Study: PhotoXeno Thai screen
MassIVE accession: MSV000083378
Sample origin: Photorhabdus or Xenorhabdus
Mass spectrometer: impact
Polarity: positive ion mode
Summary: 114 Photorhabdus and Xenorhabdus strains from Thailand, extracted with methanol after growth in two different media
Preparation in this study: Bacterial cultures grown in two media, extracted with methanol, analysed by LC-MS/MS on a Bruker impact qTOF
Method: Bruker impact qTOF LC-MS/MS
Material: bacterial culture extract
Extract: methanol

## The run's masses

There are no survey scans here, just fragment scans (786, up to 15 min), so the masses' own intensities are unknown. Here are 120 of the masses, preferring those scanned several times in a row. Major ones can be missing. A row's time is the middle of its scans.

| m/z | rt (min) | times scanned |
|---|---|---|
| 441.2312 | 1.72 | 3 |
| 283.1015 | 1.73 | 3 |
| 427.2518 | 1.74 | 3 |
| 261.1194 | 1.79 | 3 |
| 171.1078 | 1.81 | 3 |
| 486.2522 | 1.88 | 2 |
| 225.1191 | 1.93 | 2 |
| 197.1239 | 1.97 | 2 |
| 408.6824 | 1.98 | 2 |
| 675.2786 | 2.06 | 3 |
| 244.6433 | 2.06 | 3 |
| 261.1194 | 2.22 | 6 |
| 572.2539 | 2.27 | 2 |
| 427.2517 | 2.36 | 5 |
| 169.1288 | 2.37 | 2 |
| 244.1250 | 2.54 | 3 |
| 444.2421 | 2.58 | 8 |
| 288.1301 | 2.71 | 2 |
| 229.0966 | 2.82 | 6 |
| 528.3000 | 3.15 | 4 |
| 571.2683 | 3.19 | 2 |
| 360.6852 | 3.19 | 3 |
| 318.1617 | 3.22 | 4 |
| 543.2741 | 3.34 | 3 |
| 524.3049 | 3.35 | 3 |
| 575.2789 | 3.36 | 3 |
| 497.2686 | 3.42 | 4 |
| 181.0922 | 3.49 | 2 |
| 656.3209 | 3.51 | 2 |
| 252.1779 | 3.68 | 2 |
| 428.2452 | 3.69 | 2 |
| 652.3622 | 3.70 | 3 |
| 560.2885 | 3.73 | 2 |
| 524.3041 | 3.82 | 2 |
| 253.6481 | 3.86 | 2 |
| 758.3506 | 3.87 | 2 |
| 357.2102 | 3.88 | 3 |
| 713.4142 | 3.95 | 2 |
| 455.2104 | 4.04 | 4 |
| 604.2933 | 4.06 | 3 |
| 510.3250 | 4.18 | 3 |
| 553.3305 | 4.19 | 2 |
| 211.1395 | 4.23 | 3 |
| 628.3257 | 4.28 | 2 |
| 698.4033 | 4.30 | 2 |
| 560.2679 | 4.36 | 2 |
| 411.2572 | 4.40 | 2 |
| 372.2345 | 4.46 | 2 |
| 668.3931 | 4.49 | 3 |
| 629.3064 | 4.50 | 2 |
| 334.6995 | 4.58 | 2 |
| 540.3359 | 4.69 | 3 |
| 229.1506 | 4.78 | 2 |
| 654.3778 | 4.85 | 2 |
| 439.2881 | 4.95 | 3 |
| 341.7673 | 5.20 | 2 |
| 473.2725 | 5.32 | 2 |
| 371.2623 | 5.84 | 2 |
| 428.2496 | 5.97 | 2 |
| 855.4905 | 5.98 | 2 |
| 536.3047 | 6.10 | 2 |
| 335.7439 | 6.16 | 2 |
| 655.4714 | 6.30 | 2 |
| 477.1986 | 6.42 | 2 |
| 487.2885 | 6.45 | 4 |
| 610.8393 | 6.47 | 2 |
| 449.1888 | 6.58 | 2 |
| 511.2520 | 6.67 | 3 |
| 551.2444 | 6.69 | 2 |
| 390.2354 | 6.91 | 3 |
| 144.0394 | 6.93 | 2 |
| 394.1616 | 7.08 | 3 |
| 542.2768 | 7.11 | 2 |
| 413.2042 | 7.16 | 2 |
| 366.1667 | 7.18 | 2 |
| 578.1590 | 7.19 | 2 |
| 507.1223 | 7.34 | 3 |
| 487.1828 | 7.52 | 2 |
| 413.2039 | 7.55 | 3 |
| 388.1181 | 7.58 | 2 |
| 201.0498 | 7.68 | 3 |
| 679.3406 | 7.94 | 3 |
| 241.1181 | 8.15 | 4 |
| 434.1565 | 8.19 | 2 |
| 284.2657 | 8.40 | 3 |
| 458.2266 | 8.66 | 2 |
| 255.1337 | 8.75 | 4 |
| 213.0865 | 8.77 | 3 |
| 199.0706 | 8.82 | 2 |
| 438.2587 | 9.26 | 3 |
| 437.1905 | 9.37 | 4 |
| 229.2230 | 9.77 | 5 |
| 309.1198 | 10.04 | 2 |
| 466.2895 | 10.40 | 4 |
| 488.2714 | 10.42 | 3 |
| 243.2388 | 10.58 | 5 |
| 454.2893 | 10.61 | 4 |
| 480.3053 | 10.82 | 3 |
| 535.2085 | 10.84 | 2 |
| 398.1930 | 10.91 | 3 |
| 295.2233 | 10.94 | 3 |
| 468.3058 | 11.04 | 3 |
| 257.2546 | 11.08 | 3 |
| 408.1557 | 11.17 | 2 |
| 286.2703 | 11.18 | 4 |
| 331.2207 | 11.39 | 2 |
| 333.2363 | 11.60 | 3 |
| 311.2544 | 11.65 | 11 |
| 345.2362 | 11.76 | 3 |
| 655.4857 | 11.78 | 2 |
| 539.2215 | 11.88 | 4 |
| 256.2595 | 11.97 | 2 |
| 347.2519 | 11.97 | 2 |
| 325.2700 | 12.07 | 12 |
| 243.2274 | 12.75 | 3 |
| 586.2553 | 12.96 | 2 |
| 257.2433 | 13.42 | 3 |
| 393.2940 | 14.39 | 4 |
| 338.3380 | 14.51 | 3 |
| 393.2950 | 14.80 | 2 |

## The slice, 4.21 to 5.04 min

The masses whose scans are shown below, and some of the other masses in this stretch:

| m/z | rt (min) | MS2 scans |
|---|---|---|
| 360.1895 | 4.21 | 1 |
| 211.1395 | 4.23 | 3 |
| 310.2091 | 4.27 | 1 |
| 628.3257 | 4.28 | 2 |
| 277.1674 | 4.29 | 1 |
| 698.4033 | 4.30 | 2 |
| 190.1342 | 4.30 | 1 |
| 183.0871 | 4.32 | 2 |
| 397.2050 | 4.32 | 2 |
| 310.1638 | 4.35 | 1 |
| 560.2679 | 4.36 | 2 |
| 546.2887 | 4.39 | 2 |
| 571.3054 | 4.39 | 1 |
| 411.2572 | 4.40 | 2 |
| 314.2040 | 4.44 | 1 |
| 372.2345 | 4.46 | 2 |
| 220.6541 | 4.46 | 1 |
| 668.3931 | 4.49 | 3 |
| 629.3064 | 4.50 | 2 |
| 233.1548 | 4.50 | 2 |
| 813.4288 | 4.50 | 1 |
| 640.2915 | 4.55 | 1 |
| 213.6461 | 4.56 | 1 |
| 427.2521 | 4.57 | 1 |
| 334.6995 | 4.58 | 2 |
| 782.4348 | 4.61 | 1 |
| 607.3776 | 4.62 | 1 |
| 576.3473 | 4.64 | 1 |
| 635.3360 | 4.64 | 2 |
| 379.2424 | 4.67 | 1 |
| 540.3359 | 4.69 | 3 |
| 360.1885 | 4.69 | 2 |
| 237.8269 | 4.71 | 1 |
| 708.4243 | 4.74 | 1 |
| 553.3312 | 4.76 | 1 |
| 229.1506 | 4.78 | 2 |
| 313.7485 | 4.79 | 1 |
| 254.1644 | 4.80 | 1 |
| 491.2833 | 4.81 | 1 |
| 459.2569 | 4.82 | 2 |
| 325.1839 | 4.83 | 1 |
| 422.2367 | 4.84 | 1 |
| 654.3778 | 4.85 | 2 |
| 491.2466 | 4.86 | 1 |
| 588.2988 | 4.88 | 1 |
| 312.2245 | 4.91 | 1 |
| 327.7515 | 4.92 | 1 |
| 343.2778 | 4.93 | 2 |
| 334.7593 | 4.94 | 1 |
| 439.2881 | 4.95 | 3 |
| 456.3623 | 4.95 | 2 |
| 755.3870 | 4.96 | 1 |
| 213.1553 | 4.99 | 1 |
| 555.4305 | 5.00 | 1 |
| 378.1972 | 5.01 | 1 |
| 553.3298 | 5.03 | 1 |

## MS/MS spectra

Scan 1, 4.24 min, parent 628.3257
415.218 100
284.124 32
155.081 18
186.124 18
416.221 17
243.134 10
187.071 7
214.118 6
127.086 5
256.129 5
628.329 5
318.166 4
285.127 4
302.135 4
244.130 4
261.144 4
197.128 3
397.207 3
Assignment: Fragments: 214.118 C9H16N3O3+, 186.124 C8H16N3O2+, 155.081 C7H11N2O2+, 127.086 C6H11N2O+. Likely formula C27H45N7O10 ([M+H]+, ion C27H46N7O10+).
Chance of each structure for C27H45N7O10 [M+H]+:
  CCC(C)C(NC(=O)C(CCC(=O)O)NC(=O)CNC(=O)C1CCCN1C(=O)C(NC(=O)C(N)CC(N)=O)C(C)C)C(=O)O (in silico): 0.08
  CC(C)CC(NC(=O)C(CCC(=O)O)NC(=O)CNC(=O)C1CCCN1C(=O)C(NC(=O)C(N)CC(N)=O)C(C)C)C(=O)O (in silico): 0.03
  something else: 0.89

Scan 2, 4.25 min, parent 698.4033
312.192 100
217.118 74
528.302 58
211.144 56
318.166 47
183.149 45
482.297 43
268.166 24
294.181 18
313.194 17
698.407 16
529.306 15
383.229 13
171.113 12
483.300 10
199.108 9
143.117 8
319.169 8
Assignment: Fragments: 211.144 C11H19N2O2+, 183.149 C10H19N2O+. Likely formula C32H55N7O10 ([M+H]+, ion C32H56N7O10+).

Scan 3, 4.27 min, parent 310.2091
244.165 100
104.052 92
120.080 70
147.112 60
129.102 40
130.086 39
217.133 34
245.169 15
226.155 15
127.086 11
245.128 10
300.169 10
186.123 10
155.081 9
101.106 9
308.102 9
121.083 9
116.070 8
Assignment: Low-mass fragments fit 116.070 C5H10NO2+, 101.106 C5H13N2+. No formula scored well. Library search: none.

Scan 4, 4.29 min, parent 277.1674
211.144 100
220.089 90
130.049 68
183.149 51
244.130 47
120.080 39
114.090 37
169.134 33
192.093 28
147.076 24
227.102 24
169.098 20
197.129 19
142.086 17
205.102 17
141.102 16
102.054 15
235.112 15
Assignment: Low-mass fragments fit 102.054 C4H8NO2+. No formula scored well. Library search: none.

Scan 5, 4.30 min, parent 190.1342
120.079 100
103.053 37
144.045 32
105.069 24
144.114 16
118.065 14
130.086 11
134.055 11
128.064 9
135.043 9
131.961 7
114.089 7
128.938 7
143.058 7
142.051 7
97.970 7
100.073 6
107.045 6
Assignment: Fragments: 105.069 C8H9+, 103.053 C8H7+. Best ion formula, uncertain: C11H16N3+.

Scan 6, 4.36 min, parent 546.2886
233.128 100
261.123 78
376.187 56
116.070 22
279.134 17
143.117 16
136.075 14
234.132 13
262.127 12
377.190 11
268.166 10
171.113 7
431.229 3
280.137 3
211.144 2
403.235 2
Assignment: Assigned product ions: 143.117 C7H15N2O+, 116.070 C5H10NO2+. Likely formula C27H39N5O7 ([M+H]+, ion C27H40N5O7+).
Chance of each structure for C27H39N5O7 [M+H]+:
  CC(N)C(=O)NC(C(=O)N1CCCC1C(=O)NC(Cc1ccc(O)cc1)C(=O)N1CCCC1C(=O)O)C(C)C: 0.09
  CCC(C)C(NC(=O)CN)C(=O)N1CCCC1C(=O)NC(Cc1ccc(O)cc1)C(=O)N1CCCC1C(=O)O (in silico): 0.03
  something else: 0.88

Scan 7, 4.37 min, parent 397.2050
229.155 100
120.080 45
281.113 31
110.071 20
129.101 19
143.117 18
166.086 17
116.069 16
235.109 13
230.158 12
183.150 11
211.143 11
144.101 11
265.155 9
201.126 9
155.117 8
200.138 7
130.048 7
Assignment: Peaks explained: 281.113 C13H17N2O5+, 129.101 C6H13N2O+, 110.071 C5H8N3+. Likely formula C18H28N4O6 ([M+H]+, ion C18H29N4O6+).

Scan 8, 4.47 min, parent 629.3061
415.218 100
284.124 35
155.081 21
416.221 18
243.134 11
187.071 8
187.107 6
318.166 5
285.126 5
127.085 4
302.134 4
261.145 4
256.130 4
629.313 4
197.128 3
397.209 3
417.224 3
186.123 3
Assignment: Peaks explained: 187.107 C8H15N2O3+, 155.081 C7H11N2O2+, 127.085 C6H11N2O+. Likely formula C27H44N6O11 ([M+H]+, ion C27H45N6O11+).

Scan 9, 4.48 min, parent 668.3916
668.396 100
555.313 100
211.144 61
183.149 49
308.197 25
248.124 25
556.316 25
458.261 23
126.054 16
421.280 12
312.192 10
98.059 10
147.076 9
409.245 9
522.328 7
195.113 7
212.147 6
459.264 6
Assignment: Fragments: 211.144 C11H19N2O2+, 183.149 C10H19N2O+, 126.054 C6H8NO2+, 98.059 C5H8NO+. [M+H]+ of C31H53N7O9; a weak lead is CCC(C)C(N)C(=O)N1CCCC1C(=O)N1CCCC1C(=O)NC(CC(C)C)C(=O)NC(C(=O)NC(CCC(N)=O)C(=O)O)C(C)O or something close to it.
Chance of each structure for C31H53N7O9 [M+H]+:
  CCC(C)C(N)C(=O)N1CCCC1C(=O)N1CCCC1C(=O)NC(CC(C)C)C(=O)NC(C(=O)NC(CCC(N)=O)C(=O)O)C(C)O: 0.24
  something else: 0.76

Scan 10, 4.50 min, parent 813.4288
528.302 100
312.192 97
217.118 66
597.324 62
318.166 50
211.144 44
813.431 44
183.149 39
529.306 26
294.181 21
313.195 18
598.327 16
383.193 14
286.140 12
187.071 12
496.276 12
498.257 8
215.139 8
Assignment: Likely formula C36H60N8O13 ([M+H]+, ion C36H61N8O13+). This scan alone may not settle the call.

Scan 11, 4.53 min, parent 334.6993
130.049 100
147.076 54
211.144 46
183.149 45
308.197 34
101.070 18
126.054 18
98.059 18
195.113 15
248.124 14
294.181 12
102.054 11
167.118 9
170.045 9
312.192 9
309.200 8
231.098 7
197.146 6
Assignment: Low-mass fragments fit 102.054 C4H8NO2+, 101.070 C4H9N2O+. No formula scored well. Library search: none.

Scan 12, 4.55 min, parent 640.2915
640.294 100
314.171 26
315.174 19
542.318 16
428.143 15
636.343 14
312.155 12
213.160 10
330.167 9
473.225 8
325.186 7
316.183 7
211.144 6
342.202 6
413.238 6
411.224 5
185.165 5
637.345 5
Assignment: Best ion formula, uncertain: C30H43N5NaO9+. This ion alone may not settle the call.

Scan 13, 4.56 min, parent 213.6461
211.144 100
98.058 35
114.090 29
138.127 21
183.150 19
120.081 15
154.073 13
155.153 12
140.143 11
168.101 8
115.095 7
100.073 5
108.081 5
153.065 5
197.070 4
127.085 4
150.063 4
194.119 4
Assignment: No formula scored well. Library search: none.

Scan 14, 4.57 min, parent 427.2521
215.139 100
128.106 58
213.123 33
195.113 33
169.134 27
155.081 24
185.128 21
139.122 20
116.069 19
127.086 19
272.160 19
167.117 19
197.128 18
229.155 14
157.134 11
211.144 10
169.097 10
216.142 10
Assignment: Likely formula C20H34N4O6 ([M+H]+, ion C20H35N4O6+). This scan alone may not settle the call.

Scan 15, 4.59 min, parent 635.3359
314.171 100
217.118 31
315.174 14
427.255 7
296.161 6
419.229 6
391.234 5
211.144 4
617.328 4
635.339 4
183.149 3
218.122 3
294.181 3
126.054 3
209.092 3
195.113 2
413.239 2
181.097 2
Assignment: Likely formula C30H46N6O9 ([M+H]+, ion C30H47N6O9+).
Chance of each structure for C30H46N6O9 [M+H]+:
  CC(C)CC(NC(=O)C1CCCN1C(=O)C1CCC(=O)N1)C(=O)N1CCCC1C(=O)N1CCCC1C(=O)NC(C(=O)O)C(C)O (in silico): 0.13
  CCC(C)C(NC(=O)C1CCCN1C(=O)C1CCC(=O)N1)C(=O)N1CCCC1C(=O)N1CCCC1C(=O)NC(C(=O)O)C(C)O (in silico): 0.03
  something else: 0.84

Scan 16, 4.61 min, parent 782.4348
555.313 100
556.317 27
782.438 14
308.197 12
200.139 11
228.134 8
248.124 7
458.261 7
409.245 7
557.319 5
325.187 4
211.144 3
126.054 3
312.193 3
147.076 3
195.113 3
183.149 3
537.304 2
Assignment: [M+H]+ of C35H59N9O11; a weak lead is CCC(C)C(NC(=O)C(N)CC(N)=O)C(=O)N1CCCC1C(=O)N1CCCC1C(=O)NC(CC(C)C)C(=O)NC(C(=O)NC(CCC(N)=O)C(=O)O)C(C)O or something close to it.
Chance of each structure for C35H59N9O11 [M+H]+:
  CCC(C)C(NC(=O)C(N)CC(N)=O)C(=O)N1CCCC1C(=O)N1CCCC1C(=O)NC(CC(C)C)C(=O)NC(C(=O)NC(CCC(N)=O)C(=O)O)C(C)O: 0.26
  something else: 0.74

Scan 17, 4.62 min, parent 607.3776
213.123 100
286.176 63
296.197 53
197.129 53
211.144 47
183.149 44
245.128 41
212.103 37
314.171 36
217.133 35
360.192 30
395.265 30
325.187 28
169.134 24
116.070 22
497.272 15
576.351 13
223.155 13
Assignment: Assigned product ions: 213.123 C10H17N2O3+, 197.129 C10H17N2O2+. [M+H]+ of C30H50N6O7; a weak lead is CC(C)C(NC(=O)C1CCCN1)C(=O)NC(C(=O)NC(C(=O)N1CCCC1C(=O)N1CCCC1C(=O)O)C(C)C)C(C)C or something close to it.
Chance of each structure for C30H50N6O7 [M+H]+:
  CC(C)C(NC(=O)C1CCCN1)C(=O)NC(C(=O)NC(C(=O)N1CCCC1C(=O)N1CCCC1C(=O)O)C(C)C)C(C)C: 0.21
  CC(C)C(N)C(=O)N1CCCC1C(=O)NC(C(=O)NC(C(=O)N1CCCC1C(=O)N1CCCC1C(=O)O)C(C)C)C(C)C (in silico): 0.06
  something else: 0.73

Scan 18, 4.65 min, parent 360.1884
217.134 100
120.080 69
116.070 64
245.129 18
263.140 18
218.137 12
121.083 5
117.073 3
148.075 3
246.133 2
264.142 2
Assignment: Peaks explained: 263.140 C14H19N2O3+, 245.129 C14H17N2O2+, 217.134 C13H17N2O+, 116.070 C5H10NO2+. [M+H]+ of C19H25N3O4; a weak lead is Pro-Phe-Pro, O=C(NC(Cc1ccccc1)C(=O)N1CCCC1C(=O)O)C1CCCN1 or something close to it.

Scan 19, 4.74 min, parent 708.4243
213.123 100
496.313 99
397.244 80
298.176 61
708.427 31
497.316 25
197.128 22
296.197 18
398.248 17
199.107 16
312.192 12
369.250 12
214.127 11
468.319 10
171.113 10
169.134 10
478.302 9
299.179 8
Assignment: Fragments: 213.123 C10H17N2O3+, 199.107 C9H15N2O3+, 197.128 C10H17N2O2+. [M+H]+ of C34H57N7O9; probably CC(C)C(NC(=O)C(NC(=O)C1CCCN1C(=O)C(N)C(C)O)C(C)C)C(=O)NC(C(=O)N1CCCC1C(=O)N1CCCC1C(=O)O)C(C)C or a near isomer.

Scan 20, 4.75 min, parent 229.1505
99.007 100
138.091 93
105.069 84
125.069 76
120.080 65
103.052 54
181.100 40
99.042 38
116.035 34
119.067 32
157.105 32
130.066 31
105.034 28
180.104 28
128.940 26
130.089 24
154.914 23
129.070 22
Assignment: Ranked ion formulas (unconfirmed): C11H21N2O3+ 0.12. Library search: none.

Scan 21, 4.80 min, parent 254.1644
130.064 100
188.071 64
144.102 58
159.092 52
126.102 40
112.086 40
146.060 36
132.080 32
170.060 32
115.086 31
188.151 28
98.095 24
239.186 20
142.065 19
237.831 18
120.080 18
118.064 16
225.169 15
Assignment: Low-mass fragments fit 98.095 C6H12N+. No formula scored well. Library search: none.

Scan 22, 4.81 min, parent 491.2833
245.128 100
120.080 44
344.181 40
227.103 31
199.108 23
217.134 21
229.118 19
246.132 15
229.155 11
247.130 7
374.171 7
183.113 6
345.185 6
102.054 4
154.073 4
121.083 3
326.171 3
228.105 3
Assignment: Likely formula C25H38N4O6 ([M+H]+, ion C25H39N4O6+). This scan alone may not settle the call.
Chance of each structure for C25H38N4O6 [M+H]+:
  tyrosyl-l-valyl-l-prolyl-l-leucine, CC(C)CC(NC(=O)C1CCCN1C(=O)C(NC(=O)C(N)Cc1ccc(O)cc1)C(C)C)C(=O)O: 0.42
  CCC(C)C(NC(=O)C1CCCN1C(=O)C(NC(=O)C(N)Cc1ccc(O)cc1)C(C)C)C(=O)O (in silico): 0.08
  something else: 0.50

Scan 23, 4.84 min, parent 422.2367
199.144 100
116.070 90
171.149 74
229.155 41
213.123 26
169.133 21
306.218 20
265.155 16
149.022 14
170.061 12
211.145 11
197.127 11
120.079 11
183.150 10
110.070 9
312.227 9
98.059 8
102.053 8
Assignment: Low-mass fragments fit 116.070 C5H10NO2+, 102.053 C4H8NO2+. No formula scored well. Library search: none.

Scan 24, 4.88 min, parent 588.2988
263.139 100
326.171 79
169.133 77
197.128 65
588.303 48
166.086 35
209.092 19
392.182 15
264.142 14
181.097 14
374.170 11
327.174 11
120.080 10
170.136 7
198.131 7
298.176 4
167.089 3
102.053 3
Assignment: Fragments: 209.092 C10H13N2O3+, 197.128 C10H17N2O2+, 169.133 C9H17N2O+, 166.086 C9H12NO2+. [M+H]+ of C29H41N5O8; probably CC(C)C(NC(=O)C1CCCN1)C(=O)NC(CCC(=O)O)C(=O)N1CCCC1C(=O)NC(Cc1ccccc1)C(=O)O or a near isomer.

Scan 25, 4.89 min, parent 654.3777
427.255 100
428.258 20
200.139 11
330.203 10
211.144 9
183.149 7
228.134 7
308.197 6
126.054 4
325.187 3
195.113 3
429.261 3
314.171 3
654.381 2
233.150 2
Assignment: Assigned ions: 211.144 C11H19N2O2+, 200.139 C9H18N3O2+, 183.149 C10H19N2O+. [M+H]+ of C30H51N7O9; a weak lead is CCC(C)C(NC(=O)C(N)CC(N)=O)C(=O)N1CCCC1C(=O)N1CCCC1C(=O)NC(CC(C)C)C(=O)NC(C(=O)O)C(C)O or something close to it.
Chance of each structure for C30H51N7O9 [M+H]+:
  CCC(C)C(NC(=O)C(N)CC(N)=O)C(=O)N1CCCC1C(=O)N1CCCC1C(=O)NC(CC(C)C)C(=O)NC(C(=O)O)C(C)O: 0.37
  CC(C)CC(NC(=O)C1CCCN1C(=O)C1CCCN1C(=O)C(CC(C)C)NC(=O)C(N)CC(N)=O)C(=O)NC(C(=O)O)C(C)O: 0.06
  something else: 0.57

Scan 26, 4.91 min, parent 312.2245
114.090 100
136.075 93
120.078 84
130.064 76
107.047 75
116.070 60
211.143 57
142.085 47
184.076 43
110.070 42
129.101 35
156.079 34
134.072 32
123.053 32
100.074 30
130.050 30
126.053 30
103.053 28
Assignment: Low-mass fragments fit 116.070 C5H10NO2+. Ranked ion formulas (unconfirmed): C16H30N3O3+ 0.17. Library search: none.

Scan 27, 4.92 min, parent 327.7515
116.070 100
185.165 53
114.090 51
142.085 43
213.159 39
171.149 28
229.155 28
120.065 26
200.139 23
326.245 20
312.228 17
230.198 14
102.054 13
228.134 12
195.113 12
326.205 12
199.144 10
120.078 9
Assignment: Low-mass fragments fit 116.070 C5H10NO2+, 102.054 C4H8NO2+. No formula scored well. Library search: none.

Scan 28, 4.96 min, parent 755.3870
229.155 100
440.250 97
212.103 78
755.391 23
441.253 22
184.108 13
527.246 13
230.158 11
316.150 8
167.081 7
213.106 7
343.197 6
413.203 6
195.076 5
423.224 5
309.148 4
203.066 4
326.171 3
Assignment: Peaks explained: 229.155 C11H21N2O3+, 212.103 C9H14N3O3+, 184.108 C8H14N3O2+, 167.081 C8H11N2O2+. Likely formula C33H54N8O12 ([M+H]+, ion C33H55N8O12+).

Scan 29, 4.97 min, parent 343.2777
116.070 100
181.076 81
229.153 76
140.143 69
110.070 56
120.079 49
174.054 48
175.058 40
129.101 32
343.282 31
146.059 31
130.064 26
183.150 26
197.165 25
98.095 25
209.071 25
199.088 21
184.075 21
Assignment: Best ion formula, uncertain: C16H35N6O2+. This scan alone may not settle the call.

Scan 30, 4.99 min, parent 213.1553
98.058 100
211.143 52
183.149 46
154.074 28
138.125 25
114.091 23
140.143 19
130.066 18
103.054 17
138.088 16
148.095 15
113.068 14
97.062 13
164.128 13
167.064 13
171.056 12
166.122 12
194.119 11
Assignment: Losses from the precursor: C2H5NO2 to 138.125. Low-mass fragments fit 140.143 C9H18N+. No formula scored well. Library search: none.

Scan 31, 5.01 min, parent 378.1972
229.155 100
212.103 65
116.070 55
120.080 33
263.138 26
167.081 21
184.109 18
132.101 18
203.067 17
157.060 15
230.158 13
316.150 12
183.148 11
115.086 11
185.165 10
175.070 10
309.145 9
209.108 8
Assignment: Best ion formula, uncertain: C19H28N3O5+. This scan alone may not settle the call.

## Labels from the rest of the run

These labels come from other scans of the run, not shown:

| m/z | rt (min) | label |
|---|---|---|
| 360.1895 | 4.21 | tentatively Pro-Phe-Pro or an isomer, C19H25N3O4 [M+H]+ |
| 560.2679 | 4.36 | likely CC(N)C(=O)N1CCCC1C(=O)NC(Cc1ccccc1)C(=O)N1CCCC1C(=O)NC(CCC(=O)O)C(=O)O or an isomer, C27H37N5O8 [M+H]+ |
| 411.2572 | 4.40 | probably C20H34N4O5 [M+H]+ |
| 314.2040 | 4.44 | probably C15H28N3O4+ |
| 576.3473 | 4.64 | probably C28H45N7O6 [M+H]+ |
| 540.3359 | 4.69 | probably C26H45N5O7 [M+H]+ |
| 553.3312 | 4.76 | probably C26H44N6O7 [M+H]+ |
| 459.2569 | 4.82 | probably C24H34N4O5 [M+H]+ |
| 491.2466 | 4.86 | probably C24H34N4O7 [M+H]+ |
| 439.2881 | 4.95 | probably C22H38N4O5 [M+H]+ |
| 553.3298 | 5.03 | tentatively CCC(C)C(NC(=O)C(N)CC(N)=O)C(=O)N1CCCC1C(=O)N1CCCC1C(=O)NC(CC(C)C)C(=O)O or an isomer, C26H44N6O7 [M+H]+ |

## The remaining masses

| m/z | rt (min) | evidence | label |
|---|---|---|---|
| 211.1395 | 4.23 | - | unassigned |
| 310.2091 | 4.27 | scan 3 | unassigned |
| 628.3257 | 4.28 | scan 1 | probably C27H45N7O10 [M+H]+ |
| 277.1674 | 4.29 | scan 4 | unassigned |
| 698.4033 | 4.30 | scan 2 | probably C32H55N7O10 [M+H]+ |
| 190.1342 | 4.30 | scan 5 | tentatively C11H16N3+ |
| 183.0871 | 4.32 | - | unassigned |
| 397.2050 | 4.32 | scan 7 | probably C18H28N4O6 [M+H]+ |
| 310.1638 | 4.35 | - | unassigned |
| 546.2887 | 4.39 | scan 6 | probably C27H39N5O7 [M+H]+ |
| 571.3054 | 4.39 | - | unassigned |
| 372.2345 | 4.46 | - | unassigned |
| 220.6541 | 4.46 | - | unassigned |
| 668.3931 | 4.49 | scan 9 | tentatively CCC(C)C(N)C(=O)N1CCCC1C(=O)N1CCCC1C(=O)NC(CC(C)C)C(=O)NC(C(=O)NC(CCC(N)=O)C(=O)O)C(C)O or an isomer, C31H53N7O9 [M+H]+ |
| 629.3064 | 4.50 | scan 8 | probably C27H44N6O11 [M+H]+ |
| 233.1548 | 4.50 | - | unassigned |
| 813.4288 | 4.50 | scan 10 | probably C36H60N8O13 [M+H]+ |
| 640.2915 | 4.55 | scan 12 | tentatively C30H43N5NaO9+ |
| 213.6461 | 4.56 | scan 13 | unassigned |
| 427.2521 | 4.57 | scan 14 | probably C20H34N4O6 [M+H]+ |
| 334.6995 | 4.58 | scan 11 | unassigned |
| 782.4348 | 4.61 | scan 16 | tentatively CCC(C)C(NC(=O)C(N)CC(N)=O)C(=O)N1CCCC1C(=O)N1CCCC1C(=O)NC(CC(C)C)C(=O)NC(C(=O)NC(CCC(N)=O)C(=O)O)C(C)O or an isomer, C35H59N9O11 [M+H]+ |
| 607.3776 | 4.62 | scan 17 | tentatively CC(C)C(NC(=O)C1CCCN1)C(=O)NC(C(=O)NC(C(=O)N1CCCC1C(=O)N1CCCC1C(=O)O)C(C)C)C(C)C or an isomer, C30H50N6O7 [M+H]+ |
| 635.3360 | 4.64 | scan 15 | probably C30H46N6O9 [M+H]+ |
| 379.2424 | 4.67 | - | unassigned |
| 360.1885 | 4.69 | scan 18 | tentatively Pro-Phe-Pro or an isomer, C19H25N3O4 [M+H]+ |
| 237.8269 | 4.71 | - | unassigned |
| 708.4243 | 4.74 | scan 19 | likely CC(C)C(NC(=O)C(NC(=O)C1CCCN1C(=O)C(N)C(C)O)C(C)C)C(=O)NC(C(=O)N1CCCC1C(=O)N1CCCC1C(=O)O)C(C)C or an isomer, C34H57N7O9 [M+H]+ |
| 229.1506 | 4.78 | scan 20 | unassigned |
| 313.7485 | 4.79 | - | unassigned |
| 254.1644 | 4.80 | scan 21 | unassigned |
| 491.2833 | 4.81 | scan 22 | probably C25H38N4O6 [M+H]+ |
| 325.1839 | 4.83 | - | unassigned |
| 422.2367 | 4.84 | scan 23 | unassigned |
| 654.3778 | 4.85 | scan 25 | tentatively CCC(C)C(NC(=O)C(N)CC(N)=O)C(=O)N1CCCC1C(=O)N1CCCC1C(=O)NC(CC(C)C)C(=O)NC(C(=O)O)C(C)O or an isomer, C30H51N7O9 [M+H]+ |
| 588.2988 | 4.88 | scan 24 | likely CC(C)C(NC(=O)C1CCCN1)C(=O)NC(CCC(=O)O)C(=O)N1CCCC1C(=O)NC(Cc1ccccc1)C(=O)O or an isomer, C29H41N5O8 [M+H]+ |
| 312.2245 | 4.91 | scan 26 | unassigned |
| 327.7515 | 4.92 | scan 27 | unassigned |
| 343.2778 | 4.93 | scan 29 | tentatively C16H35N6O2+ |
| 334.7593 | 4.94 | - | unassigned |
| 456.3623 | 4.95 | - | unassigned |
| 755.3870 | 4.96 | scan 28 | probably C33H54N8O12 [M+H]+ |
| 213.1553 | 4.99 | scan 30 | unassigned |
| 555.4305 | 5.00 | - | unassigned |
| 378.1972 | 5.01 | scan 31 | tentatively C19H28N3O5+ |